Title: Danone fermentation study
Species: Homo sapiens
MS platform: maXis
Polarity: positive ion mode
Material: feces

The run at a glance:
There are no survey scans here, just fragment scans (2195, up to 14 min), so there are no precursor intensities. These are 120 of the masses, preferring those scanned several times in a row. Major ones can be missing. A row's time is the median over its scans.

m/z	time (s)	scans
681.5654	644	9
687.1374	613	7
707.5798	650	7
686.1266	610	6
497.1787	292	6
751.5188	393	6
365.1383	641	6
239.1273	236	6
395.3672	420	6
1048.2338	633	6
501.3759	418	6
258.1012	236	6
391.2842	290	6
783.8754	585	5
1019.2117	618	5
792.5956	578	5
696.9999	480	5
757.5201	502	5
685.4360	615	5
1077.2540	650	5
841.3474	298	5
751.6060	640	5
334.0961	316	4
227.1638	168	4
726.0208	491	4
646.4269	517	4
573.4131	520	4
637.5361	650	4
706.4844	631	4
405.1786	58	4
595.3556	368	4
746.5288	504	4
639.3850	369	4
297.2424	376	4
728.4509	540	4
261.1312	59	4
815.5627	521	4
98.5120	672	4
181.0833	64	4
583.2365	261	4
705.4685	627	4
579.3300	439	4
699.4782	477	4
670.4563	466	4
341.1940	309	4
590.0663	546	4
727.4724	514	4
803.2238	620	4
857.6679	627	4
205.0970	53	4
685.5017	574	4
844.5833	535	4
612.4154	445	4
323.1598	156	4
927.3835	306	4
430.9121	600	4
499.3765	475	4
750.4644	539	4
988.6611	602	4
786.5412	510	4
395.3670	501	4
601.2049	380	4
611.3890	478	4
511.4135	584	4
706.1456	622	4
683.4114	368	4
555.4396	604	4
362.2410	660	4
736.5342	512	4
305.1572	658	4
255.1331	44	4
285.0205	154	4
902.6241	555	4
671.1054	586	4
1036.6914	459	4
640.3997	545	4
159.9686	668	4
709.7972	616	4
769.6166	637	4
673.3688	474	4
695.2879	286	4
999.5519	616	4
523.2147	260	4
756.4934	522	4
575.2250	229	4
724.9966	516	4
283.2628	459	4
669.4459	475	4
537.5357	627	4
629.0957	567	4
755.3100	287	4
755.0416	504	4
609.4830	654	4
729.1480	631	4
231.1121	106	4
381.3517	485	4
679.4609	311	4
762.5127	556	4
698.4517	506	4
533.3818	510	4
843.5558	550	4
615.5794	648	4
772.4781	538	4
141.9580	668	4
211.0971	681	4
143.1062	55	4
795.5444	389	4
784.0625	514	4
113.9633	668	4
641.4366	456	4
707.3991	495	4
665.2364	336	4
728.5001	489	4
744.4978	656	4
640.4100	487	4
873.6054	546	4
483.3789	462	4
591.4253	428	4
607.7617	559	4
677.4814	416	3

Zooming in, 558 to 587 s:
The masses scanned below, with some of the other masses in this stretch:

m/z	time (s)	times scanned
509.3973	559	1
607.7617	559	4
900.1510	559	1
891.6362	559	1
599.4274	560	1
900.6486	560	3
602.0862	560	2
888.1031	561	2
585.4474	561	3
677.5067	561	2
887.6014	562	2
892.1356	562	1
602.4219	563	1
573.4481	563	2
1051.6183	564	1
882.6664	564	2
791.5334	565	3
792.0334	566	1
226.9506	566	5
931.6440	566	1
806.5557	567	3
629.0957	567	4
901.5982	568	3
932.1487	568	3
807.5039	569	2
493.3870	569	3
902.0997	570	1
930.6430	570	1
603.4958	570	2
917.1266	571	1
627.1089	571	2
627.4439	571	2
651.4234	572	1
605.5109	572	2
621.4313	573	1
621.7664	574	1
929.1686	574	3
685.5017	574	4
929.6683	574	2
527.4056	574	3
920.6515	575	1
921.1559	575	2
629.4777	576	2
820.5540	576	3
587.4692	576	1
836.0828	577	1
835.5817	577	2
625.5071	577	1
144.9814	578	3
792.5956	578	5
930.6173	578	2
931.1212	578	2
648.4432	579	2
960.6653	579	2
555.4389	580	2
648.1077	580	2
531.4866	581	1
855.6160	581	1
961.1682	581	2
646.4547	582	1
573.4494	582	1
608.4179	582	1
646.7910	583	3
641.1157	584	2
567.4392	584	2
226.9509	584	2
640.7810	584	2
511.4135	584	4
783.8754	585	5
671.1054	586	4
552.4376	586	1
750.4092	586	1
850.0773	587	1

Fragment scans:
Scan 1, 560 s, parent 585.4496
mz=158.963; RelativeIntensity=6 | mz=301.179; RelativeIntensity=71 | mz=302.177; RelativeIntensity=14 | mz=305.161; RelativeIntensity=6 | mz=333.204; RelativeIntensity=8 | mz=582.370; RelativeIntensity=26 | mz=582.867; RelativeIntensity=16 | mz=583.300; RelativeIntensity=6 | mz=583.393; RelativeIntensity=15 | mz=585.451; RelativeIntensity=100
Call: Tentative composition C37H61O5+.

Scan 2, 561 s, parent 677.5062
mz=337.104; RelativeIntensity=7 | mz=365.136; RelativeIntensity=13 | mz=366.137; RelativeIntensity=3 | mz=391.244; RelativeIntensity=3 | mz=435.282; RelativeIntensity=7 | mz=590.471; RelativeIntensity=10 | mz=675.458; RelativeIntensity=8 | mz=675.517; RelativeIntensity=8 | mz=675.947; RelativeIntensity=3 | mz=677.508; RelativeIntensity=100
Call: Tentative composition C37H70N2NaO7+. This scan alone may not settle the call.

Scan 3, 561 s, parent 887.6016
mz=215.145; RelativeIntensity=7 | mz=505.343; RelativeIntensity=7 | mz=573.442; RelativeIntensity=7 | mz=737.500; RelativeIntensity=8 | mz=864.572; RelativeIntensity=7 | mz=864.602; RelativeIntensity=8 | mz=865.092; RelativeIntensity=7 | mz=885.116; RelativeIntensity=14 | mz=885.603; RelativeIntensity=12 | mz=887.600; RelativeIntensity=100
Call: Formula: undetermined. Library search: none.

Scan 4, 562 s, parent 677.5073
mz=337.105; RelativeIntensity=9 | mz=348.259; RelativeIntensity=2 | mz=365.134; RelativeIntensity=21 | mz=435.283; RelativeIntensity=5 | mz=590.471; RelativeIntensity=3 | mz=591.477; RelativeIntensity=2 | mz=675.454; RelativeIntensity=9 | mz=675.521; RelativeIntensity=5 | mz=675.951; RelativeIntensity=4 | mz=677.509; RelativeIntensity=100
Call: The ion is C37H70N2NaO7+. This ion alone may not settle the call.

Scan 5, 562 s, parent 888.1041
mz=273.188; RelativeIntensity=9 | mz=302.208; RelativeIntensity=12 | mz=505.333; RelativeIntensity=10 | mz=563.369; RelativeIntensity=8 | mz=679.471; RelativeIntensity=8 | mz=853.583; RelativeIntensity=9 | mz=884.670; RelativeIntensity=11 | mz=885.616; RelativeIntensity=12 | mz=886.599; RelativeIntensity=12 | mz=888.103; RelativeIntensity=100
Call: Formula: undetermined. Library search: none.

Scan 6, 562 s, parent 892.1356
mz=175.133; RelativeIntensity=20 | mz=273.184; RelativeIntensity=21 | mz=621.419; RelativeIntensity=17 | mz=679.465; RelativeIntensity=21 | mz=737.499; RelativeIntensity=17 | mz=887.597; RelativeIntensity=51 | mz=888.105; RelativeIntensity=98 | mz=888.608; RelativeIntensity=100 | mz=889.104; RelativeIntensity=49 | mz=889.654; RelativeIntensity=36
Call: Formula: undetermined. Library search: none.

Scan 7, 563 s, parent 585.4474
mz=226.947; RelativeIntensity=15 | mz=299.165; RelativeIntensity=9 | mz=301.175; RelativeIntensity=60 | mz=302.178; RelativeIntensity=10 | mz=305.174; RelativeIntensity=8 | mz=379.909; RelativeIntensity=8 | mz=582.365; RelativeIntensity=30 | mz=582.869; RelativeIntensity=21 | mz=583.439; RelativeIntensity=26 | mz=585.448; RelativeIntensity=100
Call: Tentative composition C37H61O5+. This scan alone may not settle the call.

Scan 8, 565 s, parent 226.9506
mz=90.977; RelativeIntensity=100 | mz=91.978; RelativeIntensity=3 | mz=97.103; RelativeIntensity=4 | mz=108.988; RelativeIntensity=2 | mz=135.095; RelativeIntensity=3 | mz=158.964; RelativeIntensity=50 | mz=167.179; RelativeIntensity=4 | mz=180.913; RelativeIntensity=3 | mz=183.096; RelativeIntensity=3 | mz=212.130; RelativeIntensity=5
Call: Reads as salt cluster ion. Estimated probability 0.80.

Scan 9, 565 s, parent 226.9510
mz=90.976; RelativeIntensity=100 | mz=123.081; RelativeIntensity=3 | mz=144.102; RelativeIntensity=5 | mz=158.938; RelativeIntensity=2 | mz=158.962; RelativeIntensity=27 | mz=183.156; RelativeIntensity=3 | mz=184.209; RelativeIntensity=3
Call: Reads as salt cluster ion. Estimated probability 0.97.

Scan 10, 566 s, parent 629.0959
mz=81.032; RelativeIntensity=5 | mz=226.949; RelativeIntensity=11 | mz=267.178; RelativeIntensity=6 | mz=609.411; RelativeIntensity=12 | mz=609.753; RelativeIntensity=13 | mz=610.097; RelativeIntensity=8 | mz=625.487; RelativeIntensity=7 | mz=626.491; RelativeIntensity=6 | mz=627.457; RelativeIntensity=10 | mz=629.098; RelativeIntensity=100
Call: Reads as inorganic or metal-containing ion. This scan alone may not settle the call. Estimated probability 0.74.

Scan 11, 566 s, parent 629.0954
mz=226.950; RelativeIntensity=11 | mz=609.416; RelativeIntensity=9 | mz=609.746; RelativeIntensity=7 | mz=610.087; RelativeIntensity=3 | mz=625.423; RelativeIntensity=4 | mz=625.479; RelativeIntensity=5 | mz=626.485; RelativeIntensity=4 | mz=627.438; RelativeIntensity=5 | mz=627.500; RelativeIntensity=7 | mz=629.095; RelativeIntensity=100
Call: Reads as inorganic or metal-containing ion. This scan alone may not settle the call. Estimated probability 0.72.

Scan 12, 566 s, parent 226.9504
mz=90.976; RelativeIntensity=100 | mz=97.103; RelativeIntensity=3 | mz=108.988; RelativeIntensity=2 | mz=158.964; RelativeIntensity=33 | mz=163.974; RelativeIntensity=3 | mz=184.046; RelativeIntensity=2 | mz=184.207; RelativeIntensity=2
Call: Reads as salt cluster ion. This scan alone may not settle the call. Estimated probability 0.95.

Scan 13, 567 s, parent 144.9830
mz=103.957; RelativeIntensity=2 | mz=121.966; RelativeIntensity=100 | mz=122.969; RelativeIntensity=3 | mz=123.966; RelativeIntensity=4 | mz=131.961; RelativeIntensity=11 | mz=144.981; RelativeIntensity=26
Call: Reads as chromium adduct ion (CrC2H7NO3+). This scan alone may not settle the call. Estimated probability 0.82.

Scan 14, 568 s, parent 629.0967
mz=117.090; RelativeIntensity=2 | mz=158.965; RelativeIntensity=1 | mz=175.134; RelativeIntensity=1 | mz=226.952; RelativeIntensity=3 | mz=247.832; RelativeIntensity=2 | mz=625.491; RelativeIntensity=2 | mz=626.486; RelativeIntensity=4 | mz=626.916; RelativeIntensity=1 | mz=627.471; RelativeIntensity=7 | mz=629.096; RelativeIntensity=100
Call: Reads as inorganic or metal-containing ion. This scan alone may not settle the call. Estimated probability 0.68.

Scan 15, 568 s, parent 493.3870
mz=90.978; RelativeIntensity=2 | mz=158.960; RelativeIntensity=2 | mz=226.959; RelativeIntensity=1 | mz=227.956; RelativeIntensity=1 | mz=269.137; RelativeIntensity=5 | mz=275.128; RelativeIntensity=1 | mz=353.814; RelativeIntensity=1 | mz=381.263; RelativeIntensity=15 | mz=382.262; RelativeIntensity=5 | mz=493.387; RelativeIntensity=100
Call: Tentative composition C28H54NaO5+. This scan alone may not settle the call.

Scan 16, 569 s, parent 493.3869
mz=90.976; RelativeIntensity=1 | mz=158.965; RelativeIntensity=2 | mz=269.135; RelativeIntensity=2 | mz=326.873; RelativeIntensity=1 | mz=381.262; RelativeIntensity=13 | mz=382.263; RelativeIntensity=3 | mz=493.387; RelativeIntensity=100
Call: Likely formula C28H54O5 ([M+Na]+, ion C28H54NaO5+). Estimated probability 0.82.
Ranked candidates for C28H54O5 [M+Na]+: 2-ethylhexyl 6-[6-(2-ethylhexoxy)-6-oxohexoxy]hexanoate, CCCCC(CC)COC(=O)CCCCCOCCCCCC(=O)OCC(CC)CCCC, p=0.21; CCCCC(CC)COC(=O)CC(OCC(CC)CCCC)C(=O)OCC(CC)CCCC (in silico), p=0.03; not listed, p=0.76
Peak formulas, by exact mass: 269.135 C12H22NaO5+; 381.262 C20H38NaO5+ (loss of C8H16); 493.387 precursor

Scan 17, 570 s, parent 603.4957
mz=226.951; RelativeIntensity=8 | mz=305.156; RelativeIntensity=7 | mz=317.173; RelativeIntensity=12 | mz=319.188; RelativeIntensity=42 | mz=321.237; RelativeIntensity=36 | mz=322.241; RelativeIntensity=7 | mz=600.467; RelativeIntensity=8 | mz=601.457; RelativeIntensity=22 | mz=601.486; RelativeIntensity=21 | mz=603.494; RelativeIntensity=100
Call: The ion is C36H68NaO5+. This scan alone may not settle the call.

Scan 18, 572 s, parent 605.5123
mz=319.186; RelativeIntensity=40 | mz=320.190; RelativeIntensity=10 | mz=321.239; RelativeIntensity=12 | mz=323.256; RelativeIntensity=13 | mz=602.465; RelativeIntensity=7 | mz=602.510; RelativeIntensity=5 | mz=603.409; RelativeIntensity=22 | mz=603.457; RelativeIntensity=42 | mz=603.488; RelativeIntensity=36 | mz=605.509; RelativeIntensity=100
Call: The ion is C36H70NaO5+. This ion alone may not settle the call.

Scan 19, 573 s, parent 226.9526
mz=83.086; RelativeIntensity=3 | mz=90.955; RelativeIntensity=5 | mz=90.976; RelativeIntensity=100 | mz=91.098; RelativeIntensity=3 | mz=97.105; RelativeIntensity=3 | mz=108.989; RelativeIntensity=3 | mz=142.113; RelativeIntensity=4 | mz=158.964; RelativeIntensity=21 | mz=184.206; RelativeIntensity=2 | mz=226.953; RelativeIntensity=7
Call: Reads as salt cluster ion. Estimated probability 0.97.

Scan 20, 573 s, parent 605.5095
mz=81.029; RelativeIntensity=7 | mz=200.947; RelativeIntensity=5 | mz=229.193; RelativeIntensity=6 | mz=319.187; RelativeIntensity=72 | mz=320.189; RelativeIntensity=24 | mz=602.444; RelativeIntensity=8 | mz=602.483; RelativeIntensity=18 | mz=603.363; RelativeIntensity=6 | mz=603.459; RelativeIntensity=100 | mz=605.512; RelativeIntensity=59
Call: Tentative composition C36H70NaO5+. This ion alone may not settle the call.

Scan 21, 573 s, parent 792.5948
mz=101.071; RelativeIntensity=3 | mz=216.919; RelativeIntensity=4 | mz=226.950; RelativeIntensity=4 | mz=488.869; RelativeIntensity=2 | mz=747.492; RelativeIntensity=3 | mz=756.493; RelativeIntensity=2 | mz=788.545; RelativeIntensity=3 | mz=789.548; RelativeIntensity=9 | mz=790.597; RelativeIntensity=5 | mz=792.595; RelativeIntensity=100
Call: Tentative composition C44H83NNaO9+. This ion alone may not settle the call.

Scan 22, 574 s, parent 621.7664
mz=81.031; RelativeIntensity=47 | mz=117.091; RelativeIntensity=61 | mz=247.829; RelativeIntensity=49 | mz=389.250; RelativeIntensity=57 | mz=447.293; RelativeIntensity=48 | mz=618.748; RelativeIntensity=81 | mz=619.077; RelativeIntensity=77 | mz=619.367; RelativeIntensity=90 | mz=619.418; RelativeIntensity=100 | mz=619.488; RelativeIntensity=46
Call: Small ions: 117.091 C6H13O2+. Formula: undetermined. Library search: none.

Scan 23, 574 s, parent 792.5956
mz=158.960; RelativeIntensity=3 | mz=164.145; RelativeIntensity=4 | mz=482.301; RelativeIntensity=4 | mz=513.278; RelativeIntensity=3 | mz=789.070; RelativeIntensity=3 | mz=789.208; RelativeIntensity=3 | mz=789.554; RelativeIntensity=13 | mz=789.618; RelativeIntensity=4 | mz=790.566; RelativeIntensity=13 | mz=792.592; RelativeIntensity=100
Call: Tentative composition C44H83NNaO9+. This ion alone may not settle the call.

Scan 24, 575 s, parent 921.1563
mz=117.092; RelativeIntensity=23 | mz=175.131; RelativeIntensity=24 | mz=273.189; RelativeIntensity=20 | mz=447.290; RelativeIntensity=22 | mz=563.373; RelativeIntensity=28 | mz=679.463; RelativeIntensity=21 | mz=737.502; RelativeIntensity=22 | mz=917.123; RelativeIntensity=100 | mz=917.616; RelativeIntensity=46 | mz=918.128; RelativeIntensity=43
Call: Small ions: 117.092 C6H13O2+. Formula: undetermined. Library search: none.

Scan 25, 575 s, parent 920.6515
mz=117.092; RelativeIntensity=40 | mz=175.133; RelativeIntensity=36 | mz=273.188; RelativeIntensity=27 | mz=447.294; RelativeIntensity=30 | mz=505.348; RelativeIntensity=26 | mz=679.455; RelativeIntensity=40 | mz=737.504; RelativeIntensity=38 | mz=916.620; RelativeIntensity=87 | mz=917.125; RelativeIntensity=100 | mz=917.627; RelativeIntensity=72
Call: Formula: undetermined. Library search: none.

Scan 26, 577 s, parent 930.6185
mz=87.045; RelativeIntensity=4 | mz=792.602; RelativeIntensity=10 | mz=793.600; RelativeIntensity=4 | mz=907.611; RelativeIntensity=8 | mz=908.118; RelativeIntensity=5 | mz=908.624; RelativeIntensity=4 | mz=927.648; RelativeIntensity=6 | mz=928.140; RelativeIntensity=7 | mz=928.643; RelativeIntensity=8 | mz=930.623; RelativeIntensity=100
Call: Small ions: 87.045 C4H7O2+. Formula: undetermined. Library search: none.

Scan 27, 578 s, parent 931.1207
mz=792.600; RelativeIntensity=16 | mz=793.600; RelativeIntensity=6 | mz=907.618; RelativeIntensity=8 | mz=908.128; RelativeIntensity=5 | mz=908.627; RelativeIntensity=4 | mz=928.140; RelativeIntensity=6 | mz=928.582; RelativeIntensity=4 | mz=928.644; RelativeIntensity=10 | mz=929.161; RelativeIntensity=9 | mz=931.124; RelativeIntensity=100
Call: Formula: undetermined. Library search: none.

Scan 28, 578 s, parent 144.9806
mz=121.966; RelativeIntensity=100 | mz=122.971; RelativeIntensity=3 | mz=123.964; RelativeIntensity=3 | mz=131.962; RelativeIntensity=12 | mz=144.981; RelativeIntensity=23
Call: Reads as inorganic or metal-containing ion. Estimated probability 0.80.

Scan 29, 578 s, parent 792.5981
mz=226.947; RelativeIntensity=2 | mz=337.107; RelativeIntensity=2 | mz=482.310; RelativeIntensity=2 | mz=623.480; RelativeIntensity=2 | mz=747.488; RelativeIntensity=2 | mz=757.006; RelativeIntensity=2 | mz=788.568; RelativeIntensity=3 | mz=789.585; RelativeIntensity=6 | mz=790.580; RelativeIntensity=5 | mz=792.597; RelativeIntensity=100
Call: Tentative composition C44H83NNaO9+. This ion alone may not settle the call.

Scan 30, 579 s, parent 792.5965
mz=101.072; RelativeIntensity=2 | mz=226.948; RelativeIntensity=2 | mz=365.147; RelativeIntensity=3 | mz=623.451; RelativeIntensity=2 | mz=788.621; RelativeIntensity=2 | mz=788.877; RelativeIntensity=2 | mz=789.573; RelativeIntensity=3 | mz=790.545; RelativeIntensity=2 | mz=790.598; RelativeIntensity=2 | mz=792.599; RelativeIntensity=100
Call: Tentative composition C44H83NNaO9+. This ion alone may not settle the call.

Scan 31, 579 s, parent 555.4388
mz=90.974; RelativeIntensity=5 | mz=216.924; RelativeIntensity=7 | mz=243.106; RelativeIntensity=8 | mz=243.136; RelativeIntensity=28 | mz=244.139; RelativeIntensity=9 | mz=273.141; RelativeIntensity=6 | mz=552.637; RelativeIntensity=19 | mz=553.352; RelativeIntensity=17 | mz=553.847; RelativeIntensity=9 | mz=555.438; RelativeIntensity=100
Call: Tentative composition C36H59O4+. This scan alone may not settle the call.

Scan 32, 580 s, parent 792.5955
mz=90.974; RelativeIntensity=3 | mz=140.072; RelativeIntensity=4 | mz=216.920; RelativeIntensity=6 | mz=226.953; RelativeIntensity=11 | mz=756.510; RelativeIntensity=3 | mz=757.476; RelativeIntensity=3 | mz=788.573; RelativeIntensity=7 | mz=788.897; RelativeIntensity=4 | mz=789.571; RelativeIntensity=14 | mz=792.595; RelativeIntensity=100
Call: Tentative composition C44H83NNaO9+. This ion alone may not settle the call.

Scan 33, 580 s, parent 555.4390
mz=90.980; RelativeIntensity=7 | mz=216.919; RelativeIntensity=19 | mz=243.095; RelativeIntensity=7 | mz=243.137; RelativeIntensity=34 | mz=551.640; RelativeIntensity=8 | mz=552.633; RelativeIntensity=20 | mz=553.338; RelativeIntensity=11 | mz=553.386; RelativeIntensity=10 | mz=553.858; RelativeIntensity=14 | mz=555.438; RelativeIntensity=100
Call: Tentative composition C36H59O4+. This scan alone may not settle the call.

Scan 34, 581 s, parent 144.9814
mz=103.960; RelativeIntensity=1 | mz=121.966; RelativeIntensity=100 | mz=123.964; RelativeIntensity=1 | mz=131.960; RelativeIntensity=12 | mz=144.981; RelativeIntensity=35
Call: Reads as inorganic or metal-containing ion. Estimated probability 0.80.

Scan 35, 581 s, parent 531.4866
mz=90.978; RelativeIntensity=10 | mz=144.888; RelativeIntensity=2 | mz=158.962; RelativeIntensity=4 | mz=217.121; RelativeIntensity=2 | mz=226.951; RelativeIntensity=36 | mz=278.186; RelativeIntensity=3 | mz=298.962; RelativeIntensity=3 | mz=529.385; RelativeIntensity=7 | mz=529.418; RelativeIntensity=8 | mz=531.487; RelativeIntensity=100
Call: Tentative composition C32H64N2NaO2+. This ion alone may not settle the call.

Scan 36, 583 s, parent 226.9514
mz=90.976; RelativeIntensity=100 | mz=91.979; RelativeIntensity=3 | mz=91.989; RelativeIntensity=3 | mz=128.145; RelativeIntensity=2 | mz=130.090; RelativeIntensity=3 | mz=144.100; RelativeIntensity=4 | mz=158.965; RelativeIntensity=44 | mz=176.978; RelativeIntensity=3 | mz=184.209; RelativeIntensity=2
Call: Reads as salt cluster ion. Estimated probability 0.97.

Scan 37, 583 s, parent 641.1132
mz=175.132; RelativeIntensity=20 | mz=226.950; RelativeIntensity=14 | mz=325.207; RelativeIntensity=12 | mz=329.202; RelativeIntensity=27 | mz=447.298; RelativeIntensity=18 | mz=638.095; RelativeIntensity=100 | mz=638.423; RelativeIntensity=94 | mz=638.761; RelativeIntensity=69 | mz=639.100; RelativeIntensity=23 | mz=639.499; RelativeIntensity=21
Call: Tentative composition C30H25O16+. This scan alone may not settle the call. Much of the strong signal is not assigned to this ion.

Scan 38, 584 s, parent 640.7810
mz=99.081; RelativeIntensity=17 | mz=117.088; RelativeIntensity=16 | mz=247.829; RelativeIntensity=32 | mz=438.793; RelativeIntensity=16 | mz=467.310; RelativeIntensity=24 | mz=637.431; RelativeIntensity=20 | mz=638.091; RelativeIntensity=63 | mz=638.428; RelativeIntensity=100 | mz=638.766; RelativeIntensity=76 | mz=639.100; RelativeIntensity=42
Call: Small ions: 99.081 C6H11O+. Formula: undetermined. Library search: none.

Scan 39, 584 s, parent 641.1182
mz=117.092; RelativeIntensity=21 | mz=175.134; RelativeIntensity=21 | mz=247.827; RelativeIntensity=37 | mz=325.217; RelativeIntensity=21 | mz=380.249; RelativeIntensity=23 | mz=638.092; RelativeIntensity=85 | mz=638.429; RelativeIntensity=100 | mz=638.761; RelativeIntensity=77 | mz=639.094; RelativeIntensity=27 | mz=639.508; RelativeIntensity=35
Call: Small ions: 117.092 C6H13O2+. Formula: undetermined. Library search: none.

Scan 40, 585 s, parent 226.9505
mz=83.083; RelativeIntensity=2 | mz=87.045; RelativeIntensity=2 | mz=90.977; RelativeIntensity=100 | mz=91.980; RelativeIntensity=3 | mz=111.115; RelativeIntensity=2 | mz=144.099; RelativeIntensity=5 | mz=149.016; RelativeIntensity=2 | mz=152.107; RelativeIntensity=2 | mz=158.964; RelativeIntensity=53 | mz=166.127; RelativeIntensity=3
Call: Reads as salt cluster ion. This scan alone may not settle the call. Estimated probability 0.95.

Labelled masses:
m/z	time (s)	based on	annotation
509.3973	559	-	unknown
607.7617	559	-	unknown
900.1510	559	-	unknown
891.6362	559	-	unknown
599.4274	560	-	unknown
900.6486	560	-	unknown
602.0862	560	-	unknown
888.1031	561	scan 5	unknown
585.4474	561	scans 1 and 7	tentatively C37H61O5+
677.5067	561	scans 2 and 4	tentatively C37H70N2NaO7+
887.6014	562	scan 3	unknown
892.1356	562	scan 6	unknown
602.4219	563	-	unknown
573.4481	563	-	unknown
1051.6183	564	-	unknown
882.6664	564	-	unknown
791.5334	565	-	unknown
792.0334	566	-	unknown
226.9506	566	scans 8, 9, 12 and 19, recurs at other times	probably a salt cluster ion (perhaps background, or a peak's tail)
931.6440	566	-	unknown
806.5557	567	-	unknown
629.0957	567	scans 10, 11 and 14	probably an inorganic or metal-containing ion
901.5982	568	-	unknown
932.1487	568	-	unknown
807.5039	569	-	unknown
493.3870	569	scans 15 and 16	probably C28H54O5 [M+Na]+
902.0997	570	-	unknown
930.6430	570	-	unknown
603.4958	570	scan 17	probably C36H68NaO5+
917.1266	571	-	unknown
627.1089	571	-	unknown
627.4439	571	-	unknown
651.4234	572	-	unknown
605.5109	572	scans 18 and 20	probably C36H70NaO5+
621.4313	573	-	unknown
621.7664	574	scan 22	unknown
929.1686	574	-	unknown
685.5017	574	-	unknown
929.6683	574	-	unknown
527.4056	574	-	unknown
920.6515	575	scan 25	unknown
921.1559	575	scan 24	unknown
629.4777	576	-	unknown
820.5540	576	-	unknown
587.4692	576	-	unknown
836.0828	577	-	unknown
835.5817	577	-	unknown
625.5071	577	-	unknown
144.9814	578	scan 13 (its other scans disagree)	probably a chromium adduct ion
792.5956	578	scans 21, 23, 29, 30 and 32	tentatively C44H83NNaO9+
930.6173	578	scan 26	unknown
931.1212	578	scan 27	unknown
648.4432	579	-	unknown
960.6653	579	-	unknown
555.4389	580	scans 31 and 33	tentatively C36H59O4+
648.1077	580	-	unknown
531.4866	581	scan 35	tentatively C32H64N2NaO2+
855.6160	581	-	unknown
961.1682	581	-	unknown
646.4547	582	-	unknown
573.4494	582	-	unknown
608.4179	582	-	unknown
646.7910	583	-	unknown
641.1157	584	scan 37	tentatively C30H25O16+ (the spectrum may be mixed)
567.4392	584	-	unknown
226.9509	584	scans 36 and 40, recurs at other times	probably a salt cluster ion (perhaps background, or a peak's tail)
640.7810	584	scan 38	unknown
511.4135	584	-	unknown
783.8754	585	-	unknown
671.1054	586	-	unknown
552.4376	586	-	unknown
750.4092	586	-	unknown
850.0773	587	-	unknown